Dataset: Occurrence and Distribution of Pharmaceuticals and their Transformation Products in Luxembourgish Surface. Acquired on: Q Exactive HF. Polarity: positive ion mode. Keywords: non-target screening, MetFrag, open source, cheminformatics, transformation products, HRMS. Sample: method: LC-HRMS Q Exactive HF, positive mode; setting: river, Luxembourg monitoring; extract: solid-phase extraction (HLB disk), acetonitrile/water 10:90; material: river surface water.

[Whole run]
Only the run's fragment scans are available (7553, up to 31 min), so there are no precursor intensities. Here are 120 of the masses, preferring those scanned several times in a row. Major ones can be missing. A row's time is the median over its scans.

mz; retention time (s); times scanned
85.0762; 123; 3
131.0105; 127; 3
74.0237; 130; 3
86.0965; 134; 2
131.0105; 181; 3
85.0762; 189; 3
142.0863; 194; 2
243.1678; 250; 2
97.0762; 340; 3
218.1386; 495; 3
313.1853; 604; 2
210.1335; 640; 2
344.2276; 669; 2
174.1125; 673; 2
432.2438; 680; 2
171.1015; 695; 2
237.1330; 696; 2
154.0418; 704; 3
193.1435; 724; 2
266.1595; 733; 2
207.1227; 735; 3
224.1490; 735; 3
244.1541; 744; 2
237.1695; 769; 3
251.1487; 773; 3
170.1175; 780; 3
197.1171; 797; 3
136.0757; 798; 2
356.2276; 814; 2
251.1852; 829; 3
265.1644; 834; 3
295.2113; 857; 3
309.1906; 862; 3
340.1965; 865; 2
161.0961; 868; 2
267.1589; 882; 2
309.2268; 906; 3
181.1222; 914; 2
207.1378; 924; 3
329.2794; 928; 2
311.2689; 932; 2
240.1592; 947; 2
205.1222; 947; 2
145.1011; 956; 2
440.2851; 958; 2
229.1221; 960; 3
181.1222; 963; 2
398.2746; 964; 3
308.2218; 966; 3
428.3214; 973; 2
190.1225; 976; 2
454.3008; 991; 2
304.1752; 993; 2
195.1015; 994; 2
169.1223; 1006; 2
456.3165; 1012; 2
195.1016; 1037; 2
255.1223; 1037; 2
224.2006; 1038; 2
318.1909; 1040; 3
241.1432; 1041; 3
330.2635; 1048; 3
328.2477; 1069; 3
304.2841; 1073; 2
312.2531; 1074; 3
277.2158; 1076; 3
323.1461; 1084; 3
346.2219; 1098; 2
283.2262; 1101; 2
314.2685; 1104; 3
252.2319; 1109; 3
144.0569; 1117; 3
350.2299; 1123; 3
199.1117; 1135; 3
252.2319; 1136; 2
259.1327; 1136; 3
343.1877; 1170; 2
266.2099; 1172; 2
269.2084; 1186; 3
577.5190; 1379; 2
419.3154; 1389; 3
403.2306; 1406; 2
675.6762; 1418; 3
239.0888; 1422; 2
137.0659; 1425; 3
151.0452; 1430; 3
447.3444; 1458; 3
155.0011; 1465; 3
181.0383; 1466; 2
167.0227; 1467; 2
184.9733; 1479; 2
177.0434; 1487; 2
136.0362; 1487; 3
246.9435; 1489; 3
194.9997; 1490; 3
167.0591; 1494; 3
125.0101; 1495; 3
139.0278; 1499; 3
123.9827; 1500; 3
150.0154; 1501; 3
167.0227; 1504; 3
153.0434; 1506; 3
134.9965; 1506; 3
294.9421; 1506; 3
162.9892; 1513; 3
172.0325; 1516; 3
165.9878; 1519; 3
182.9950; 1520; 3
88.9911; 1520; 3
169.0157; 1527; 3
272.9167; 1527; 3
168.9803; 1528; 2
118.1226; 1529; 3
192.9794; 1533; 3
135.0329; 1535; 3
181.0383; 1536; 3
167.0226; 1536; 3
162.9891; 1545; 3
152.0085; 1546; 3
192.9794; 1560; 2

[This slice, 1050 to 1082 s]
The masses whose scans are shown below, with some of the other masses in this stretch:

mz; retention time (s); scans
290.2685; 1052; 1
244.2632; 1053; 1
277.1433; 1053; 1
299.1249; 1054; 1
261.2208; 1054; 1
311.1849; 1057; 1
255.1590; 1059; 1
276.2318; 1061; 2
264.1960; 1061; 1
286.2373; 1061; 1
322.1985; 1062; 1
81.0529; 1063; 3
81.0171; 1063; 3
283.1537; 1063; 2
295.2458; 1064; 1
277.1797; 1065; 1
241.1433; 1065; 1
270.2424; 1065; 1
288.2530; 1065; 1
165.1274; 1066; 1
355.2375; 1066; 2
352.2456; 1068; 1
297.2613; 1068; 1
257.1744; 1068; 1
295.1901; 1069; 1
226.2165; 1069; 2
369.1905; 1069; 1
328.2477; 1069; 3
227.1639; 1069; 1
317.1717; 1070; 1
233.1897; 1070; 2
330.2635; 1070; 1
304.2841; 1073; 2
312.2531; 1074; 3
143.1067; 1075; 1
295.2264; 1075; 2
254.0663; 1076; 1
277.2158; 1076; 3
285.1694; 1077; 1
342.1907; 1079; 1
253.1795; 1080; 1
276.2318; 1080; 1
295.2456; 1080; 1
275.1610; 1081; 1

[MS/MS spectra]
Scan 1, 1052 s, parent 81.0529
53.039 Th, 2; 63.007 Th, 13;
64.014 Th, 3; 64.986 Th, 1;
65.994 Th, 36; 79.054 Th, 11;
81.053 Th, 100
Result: Ion formula probably C5H6N+. What was isolated is the M+1 isotope of that ion.

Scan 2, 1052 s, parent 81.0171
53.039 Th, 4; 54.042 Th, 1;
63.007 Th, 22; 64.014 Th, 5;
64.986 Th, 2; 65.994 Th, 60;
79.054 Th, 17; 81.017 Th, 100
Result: Losses from the precursor: H2O to 63.007.

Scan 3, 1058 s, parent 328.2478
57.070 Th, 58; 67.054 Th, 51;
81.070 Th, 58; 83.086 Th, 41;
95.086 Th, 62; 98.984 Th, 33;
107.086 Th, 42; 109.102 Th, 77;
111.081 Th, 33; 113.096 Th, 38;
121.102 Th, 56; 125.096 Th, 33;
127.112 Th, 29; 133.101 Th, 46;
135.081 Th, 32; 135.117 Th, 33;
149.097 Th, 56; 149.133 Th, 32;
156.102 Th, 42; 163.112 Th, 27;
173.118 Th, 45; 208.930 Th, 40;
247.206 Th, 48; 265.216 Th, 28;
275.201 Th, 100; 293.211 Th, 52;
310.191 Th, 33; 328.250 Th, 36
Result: Ion formula probably C18H34NO4+. Confidence 0.87.
Fragment ions: 328.250: precursor; 293.211: C18H29O3+; 275.201: C18H27O2+; 265.216: C17H29O2+; 247.206: C17H27O+; 173.118: C9H17O3+; 163.112: C11H15O+; 156.102: C8H14NO2+; 149.133: C11H17+; 149.097: C10H13O+; 135.117: C10H15+; 135.081: C9H11O+; 133.101: C10H13+; 127.112: C8H15O+; 125.096: C8H13O+; 121.102: C9H13+; 113.096: C7H13O+; 111.081: C7H11O+; 109.102: C8H13+; 107.086: C8H11+; 95.086: C7H11+; 83.086: C6H11+; 81.070: C6H9+; 67.054: C5H7+; 57.070: C4H9+

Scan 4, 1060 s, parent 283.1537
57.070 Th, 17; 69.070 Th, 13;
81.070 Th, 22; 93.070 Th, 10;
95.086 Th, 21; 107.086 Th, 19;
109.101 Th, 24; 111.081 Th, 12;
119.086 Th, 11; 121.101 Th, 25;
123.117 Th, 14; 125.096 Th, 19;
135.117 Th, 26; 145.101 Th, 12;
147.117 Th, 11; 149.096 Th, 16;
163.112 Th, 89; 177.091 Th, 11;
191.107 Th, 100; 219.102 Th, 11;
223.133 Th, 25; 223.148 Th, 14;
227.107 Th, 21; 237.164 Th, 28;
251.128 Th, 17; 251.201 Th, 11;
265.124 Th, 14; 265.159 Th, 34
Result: C15H23O5+; most likely C15H22O5 as [M+H]+. No structure assigned. A better scan would help confirm this. Confidence 0.75.
Fragment ions: 251.128: C14H19O4+; 223.133: C13H19O3+; 219.102: C13H15O3+; 191.107: C12H15O2+; 177.091: C11H13O2+; 163.112: C11H15O+; 149.096: C10H13O+; 147.117: C11H15+; 145.101: C11H13+; 135.117: C10H15+; 125.096: C8H13O+; 123.117: C9H15+; 121.101: C9H13+; 119.086: C9H11+; 111.081: C7H11O+; 109.101: C8H13+; 107.086: C8H11+; 95.086: C7H11+; 93.070: C7H9+; 81.070: C6H9+; 69.070: C5H9+; 57.070: C4H9+

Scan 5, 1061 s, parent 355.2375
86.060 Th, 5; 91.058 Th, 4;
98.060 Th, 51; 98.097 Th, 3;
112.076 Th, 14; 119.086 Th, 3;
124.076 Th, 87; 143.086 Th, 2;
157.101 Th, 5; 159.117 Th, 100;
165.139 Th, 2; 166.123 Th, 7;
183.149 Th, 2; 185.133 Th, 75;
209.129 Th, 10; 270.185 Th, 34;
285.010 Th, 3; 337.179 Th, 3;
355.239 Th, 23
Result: Ion formula probably C22H31N2O2+. Confidence 0.77.
Fragment ions: 355.239: precursor; 270.185: C18H24NO+; 209.129: C11H17N2O2+; 185.133: C14H17+; 166.123: C10H16NO+; 159.117: C12H15+; 157.101: C12H13+; 124.076: C7H10NO+; 112.076: C6H10NO+; 98.060: C5H8NO+; 86.060: C4H8NO+

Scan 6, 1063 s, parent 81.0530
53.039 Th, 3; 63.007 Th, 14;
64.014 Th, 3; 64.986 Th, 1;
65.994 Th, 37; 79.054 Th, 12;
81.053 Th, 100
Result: Ion formula probably C5H6N+. What was isolated is the M+1 isotope of that ion.

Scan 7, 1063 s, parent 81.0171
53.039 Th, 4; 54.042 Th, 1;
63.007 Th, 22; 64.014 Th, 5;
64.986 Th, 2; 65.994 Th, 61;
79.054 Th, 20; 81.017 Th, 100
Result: Losses from the precursor: H2O to 63.007.

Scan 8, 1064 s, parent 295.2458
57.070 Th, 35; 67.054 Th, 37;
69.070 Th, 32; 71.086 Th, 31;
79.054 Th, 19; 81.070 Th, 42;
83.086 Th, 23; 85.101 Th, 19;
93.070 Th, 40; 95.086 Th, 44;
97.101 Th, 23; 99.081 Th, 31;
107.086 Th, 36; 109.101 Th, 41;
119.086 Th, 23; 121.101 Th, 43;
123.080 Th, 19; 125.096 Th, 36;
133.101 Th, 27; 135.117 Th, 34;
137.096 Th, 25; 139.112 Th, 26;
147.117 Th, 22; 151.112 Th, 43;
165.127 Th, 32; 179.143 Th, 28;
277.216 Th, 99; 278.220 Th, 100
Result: Ion formula C18H32NO2+; adduct and structure open. What was isolated is the M+1 isotope of that ion. Confidence 0.98.

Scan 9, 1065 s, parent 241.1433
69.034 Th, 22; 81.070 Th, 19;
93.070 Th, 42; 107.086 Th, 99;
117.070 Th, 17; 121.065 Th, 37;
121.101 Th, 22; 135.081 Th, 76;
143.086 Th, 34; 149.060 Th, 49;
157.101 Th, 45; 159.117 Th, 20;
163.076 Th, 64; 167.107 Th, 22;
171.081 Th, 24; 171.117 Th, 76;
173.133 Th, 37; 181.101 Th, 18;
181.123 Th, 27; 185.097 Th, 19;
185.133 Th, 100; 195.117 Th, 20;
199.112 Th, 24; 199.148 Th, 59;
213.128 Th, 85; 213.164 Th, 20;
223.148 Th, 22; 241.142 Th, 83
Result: Ion formula probably C13H21O4+. Confidence 0.64.
Fragment ions: 241.142: precursor; 181.123: C11H17O2+; 171.081: C12H11O+; 167.107: C10H15O2+; 163.076: C10H11O2+; 159.117: C12H15+; 157.101: C12H13+; 143.086: C11H11+; 135.081: C9H11O+; 121.101: C9H13+; 121.065: C8H9O+; 117.070: C9H9+; 107.086: C8H11+; 93.070: C7H9+; 81.070: C6H9+; 69.034: C4H5O+

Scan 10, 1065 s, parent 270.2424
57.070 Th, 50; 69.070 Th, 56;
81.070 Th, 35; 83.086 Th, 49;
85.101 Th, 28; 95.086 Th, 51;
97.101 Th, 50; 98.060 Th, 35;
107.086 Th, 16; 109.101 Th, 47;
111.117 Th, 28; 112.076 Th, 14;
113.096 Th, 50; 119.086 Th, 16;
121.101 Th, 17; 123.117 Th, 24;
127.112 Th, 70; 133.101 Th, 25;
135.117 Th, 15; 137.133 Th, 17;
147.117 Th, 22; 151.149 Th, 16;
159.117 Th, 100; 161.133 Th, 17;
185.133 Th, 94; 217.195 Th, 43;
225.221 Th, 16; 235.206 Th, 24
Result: Ion formula probably C16H32NO2+. This ion alone may not settle the call. Confidence 0.61.
Fragment ions: 235.206: C16H27O+; 225.221: C15H29O+; 217.195: C16H25+; 151.149: C11H19+; 147.117: C11H15+; 137.133: C10H17+; 135.117: C10H15+; 133.101: C10H13+; 127.112: C8H15O+; 123.117: C9H15+; 121.101: C9H13+; 119.086: C9H11+; 113.096: C7H13O+; 112.076: C6H10NO+; 111.117: C8H15+; 109.101: C8H13+; 107.086: C8H11+; 98.060: C5H8NO+; 97.101: C7H13+; 95.086: C7H11+; 85.101: C6H13+; 83.086: C6H11+; 81.070: C6H9+; 69.070: C5H9+; 57.070: C4H9+

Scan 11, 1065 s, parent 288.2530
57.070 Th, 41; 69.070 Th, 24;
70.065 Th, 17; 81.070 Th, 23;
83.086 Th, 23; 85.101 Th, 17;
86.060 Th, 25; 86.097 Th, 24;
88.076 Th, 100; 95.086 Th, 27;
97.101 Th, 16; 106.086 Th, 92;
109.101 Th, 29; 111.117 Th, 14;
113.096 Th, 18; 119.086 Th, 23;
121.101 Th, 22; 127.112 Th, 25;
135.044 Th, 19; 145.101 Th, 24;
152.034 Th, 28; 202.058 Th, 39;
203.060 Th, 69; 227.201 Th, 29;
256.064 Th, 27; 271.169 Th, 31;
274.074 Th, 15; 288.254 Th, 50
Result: Ion formula C16H34NO3+; adduct and structure open. Confidence 1.00.
Fragment ions: 288.254: precursor; 227.201: C14H27O2+; 145.101: C11H13+; 127.112: C8H15O+; 121.101: C9H13+; 119.086: C9H11+; 113.096: C7H13O+; 111.117: C8H15+; 109.101: C8H13+; 106.086: C4H12NO2+; 97.101: C7H13+; 95.086: C7H11+; 88.076: C4H10NO+; 86.097: C5H12N+; 86.060: C4H8NO+; 85.101: C6H13+; 83.086: C6H11+; 81.070: C6H9+; 70.065: C4H8N+; 69.070: C5H9+; 57.070: C4H9+
Ranked candidates for C16H33NO3 [M+H]+: Lauryl diethanolamide, CCCCCCCCCCCC(=O)N(CCO)CCO, p=0.44; not listed, p=0.56

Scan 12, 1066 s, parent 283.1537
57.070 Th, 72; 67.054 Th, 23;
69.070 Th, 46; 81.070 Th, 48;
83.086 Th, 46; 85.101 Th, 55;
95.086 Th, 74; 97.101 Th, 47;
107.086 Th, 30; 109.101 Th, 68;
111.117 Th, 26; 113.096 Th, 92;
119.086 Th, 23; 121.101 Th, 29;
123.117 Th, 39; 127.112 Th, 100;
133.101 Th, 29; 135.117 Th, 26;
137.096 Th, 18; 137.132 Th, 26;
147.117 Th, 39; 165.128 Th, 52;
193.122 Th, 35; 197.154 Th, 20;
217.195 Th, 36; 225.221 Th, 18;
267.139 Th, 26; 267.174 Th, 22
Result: C15H23O5+; most likely C15H22O5 as [M+H]+. No structure assigned. Confidence 0.85.
Fragment ions: 197.154: C12H21O2+; 193.122: C12H17O2+; 165.128: C11H17O+; 147.117: C11H15+; 137.132: C10H17+; 137.096: C9H13O+; 135.117: C10H15+; 133.101: C10H13+; 127.112: C8H15O+; 123.117: C9H15+; 121.101: C9H13+; 119.086: C9H11+; 113.096: C7H13O+; 111.117: C8H15+; 109.101: C8H13+; 107.086: C8H11+; 97.101: C7H13+; 95.086: C7H11+; 85.101: C6H13+; 83.086: C6H11+; 81.070: C6H9+; 69.070: C5H9+; 67.054: C5H7+; 57.070: C4H9+
Ranked candidates for C15H22O5 [M+H]+: artemisinin, CC1CCC2C(C)C(=O)OC3OC4(C)CCC1C32OO4, p=0.16; not listed, p=0.84

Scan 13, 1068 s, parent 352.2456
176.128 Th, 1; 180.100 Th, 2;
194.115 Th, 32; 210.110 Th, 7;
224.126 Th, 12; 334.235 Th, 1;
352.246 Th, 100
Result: Ion formula probably C18H35NNaO4+. This ion alone may not settle the call. Confidence 0.79.
Fragment ions: 352.246: precursor; 334.235: C18H33NNaO3+; 224.126: C10H19NNaO3+; 210.110: C9H17NNaO3+; 194.115: C9H17NNaO2+; 180.100: C8H15NNaO2+

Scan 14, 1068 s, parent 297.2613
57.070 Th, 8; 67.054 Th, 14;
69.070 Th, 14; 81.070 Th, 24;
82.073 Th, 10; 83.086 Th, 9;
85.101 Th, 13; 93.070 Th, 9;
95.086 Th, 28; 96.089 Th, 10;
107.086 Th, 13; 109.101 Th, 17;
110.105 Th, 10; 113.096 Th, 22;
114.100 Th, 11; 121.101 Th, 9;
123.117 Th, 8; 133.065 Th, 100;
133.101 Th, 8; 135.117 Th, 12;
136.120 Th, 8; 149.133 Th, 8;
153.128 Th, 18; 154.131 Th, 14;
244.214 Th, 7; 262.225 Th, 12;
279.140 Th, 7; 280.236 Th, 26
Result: Losses from the precursor: NH3 to 280.236, H2O + NH3 to 262.225. Small ions: 123.117 C9H15+, 109.101 C8H13+, 95.086 C7H11+, 93.070 C7H9+, 85.101 C6H13+, 83.086 C6H11+, 81.070 C6H9+, 69.070 C5H9+, 67.054 C5H7+, 57.070 C4H9+.

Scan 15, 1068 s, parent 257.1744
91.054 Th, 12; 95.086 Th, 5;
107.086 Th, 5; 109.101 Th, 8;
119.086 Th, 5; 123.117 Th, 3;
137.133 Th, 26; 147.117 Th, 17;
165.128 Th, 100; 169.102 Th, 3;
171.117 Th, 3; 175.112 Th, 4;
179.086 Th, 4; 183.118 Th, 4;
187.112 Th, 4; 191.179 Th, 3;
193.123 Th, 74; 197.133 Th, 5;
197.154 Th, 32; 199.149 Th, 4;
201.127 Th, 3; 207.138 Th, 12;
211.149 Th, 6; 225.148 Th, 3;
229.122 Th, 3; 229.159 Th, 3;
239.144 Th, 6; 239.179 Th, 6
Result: C14H25O4+; most likely C14H24O4 as [M+H]+. No structure assigned. Confidence 0.88.
Fragment ions: 207.138: C13H19O2+; 197.154: C12H21O2+; 193.123: C12H17O2+; 187.112: C13H15O+; 175.112: C12H15O+; 165.128: C11H17O+; 147.117: C11H15+; 137.133: C10H17+; 119.086: C9H11+; 109.101: C8H13+; 107.086: C8H11+; 95.086: C7H11+; 91.054: C7H7+

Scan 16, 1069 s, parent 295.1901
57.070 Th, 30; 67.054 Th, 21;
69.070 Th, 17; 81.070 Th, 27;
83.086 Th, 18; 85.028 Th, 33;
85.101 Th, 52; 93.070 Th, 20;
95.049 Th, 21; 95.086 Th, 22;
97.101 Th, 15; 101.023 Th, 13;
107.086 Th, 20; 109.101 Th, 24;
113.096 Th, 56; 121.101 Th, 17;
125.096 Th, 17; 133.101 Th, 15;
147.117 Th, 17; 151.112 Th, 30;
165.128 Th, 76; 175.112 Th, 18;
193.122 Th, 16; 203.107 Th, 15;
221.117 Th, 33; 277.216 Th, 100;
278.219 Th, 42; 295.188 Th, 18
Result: Ion formula probably C17H27O4+. Confidence 0.65.
Fragment ions: 295.188: precursor; 221.117: C13H17O3+; 193.122: C12H17O2+; 175.112: C12H15O+; 165.128: C11H17O+; 151.112: C10H15O+; 147.117: C11H15+; 133.101: C10H13+; 125.096: C8H13O+; 121.101: C9H13+; 113.096: C7H13O+; 109.101: C8H13+; 107.086: C8H11+; 101.023: C4H5O3+; 97.101: C7H13+; 95.086: C7H11+; 95.049: C6H7O+; 93.070: C7H9+; 85.101: C6H13+; 85.028: C4H5O2+; 83.086: C6H11+; 81.070: C6H9+; 69.070: C5H9+; 67.054: C5H7+; 57.070: C4H9+

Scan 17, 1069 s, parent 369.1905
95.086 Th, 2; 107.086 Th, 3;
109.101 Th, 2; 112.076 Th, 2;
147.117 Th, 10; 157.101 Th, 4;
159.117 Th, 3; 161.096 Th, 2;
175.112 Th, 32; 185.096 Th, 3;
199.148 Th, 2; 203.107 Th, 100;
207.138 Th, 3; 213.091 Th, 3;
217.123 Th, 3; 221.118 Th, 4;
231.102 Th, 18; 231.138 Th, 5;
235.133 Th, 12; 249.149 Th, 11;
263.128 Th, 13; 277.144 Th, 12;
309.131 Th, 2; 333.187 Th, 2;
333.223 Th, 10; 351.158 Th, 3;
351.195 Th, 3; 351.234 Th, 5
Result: C19H29O7+; most likely C19H28O7 as [M+H]+. No structure assigned. Confidence 0.95.
Fragment ions: 277.144: C16H21O4+; 263.128: C15H19O4+; 249.149: C15H21O3+; 235.133: C14H19O3+; 231.138: C15H19O2+; 221.118: C13H17O3+; 203.107: C13H15O2+; 175.112: C12H15O+; 157.101: C12H13+; 147.117: C11H15+

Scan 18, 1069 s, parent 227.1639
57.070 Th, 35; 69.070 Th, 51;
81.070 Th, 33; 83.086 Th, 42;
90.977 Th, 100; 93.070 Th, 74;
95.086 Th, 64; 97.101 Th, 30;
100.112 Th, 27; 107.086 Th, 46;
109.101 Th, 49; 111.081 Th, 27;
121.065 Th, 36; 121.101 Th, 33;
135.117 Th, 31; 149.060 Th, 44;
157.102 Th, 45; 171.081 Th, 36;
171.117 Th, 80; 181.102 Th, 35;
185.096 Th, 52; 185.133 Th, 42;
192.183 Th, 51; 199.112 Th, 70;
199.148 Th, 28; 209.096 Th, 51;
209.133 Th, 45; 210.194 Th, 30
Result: Ion formula C13H23O3+; adduct and structure open.

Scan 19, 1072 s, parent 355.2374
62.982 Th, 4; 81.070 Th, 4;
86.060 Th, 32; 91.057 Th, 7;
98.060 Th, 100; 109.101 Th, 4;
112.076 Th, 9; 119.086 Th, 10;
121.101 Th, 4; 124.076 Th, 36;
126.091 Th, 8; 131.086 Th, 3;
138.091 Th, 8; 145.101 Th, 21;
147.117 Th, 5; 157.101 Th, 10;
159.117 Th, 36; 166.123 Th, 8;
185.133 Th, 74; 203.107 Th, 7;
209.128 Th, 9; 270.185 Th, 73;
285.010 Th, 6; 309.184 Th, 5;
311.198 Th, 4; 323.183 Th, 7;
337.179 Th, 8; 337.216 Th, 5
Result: Small ions: 159.117 C12H15+, 157.101 C12H13+, 145.101 C11H13+, 124.076 C7H10NO+, 119.086 C9H11+, 112.076 C6H10NO+, 98.060 C5H8NO+, 86.060 C4H8NO+. Tentative formulas, best first: C22H31N2O2+, score 0.35.

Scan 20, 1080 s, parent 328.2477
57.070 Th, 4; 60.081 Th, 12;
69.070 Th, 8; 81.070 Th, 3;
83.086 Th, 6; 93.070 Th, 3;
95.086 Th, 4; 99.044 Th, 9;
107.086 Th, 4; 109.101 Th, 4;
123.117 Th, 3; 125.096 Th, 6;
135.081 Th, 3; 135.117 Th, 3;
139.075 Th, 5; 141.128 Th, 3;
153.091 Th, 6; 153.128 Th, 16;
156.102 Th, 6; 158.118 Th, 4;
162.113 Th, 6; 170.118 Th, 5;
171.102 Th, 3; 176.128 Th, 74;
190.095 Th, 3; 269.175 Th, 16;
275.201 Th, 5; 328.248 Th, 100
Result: Ion formula C18H34NO4+; adduct and structure open. Confidence 0.93.
Fragment ions: 328.248: precursor; 275.201: C18H27O2+; 269.175: C15H25O4+; 176.128: C8H18NO3+; 171.102: C9H15O3+; 170.118: C9H16NO2+; 162.113: C7H16NO3+; 158.118: C8H16NO2+; 156.102: C8H14NO2+; 153.128: C10H17O+; 153.091: C9H13O2+; 141.128: C9H17O+; 139.075: C8H11O2+; 135.117: C10H15+; 135.081: C9H11O+; 125.096: C8H13O+; 123.117: C9H15+; 109.101: C8H13+; 107.086: C8H11+; 99.044: C5H7O2+; 95.086: C7H11+; 93.070: C7H9+; 83.086: C6H11+; 81.070: C6H9+; 69.070: C5H9+; 60.081: C3H10N+; 57.070: C4H9+
Ranked candidates for C18H34NO4 [M]+: CCCCCCCC=CC(=O)OC(CC[N+](C)(C)C)CC(=O)O (in silico), p=0.17; not listed, p=0.83

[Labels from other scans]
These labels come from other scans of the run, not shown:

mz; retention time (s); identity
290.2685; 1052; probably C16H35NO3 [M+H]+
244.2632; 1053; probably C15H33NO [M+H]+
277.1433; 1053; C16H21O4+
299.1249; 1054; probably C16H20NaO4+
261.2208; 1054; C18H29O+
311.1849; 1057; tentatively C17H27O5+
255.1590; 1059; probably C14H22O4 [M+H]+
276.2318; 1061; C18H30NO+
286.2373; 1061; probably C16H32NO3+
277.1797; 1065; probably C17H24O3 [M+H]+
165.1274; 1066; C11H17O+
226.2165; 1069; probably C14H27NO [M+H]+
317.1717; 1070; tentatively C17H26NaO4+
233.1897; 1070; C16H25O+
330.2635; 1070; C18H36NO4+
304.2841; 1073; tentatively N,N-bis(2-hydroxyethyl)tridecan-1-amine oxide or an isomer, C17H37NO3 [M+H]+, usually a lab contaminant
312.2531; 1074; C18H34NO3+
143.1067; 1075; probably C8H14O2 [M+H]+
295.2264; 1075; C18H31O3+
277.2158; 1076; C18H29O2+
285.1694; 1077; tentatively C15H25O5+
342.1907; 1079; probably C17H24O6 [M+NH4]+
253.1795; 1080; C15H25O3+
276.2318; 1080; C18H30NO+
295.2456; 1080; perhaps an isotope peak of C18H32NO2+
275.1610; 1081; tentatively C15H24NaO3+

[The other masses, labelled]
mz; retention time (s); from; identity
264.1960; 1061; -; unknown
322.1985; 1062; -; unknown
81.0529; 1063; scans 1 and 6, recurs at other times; perhaps an isotope peak of C5H6N+ (perhaps background, or a peak's tail)
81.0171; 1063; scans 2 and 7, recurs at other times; unknown (perhaps background, or a peak's tail)
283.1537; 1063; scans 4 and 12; probably C15H22O5 [M+H]+
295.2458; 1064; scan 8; perhaps an isotope peak of C18H32NO2+
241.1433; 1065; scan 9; tentatively C13H21O4+
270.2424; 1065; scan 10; tentatively C16H32NO2+
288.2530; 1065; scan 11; C16H34NO3+
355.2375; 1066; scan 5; tentatively C22H31N2O2+
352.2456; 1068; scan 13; tentatively C18H35NNaO4+
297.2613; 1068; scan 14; unknown
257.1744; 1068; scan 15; probably C14H24O4 [M+H]+
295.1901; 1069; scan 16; tentatively C17H27O4+
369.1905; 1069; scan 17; probably C19H28O7 [M+H]+
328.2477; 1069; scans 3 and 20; tentatively C18H34NO4+
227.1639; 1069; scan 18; probably C13H23O3+
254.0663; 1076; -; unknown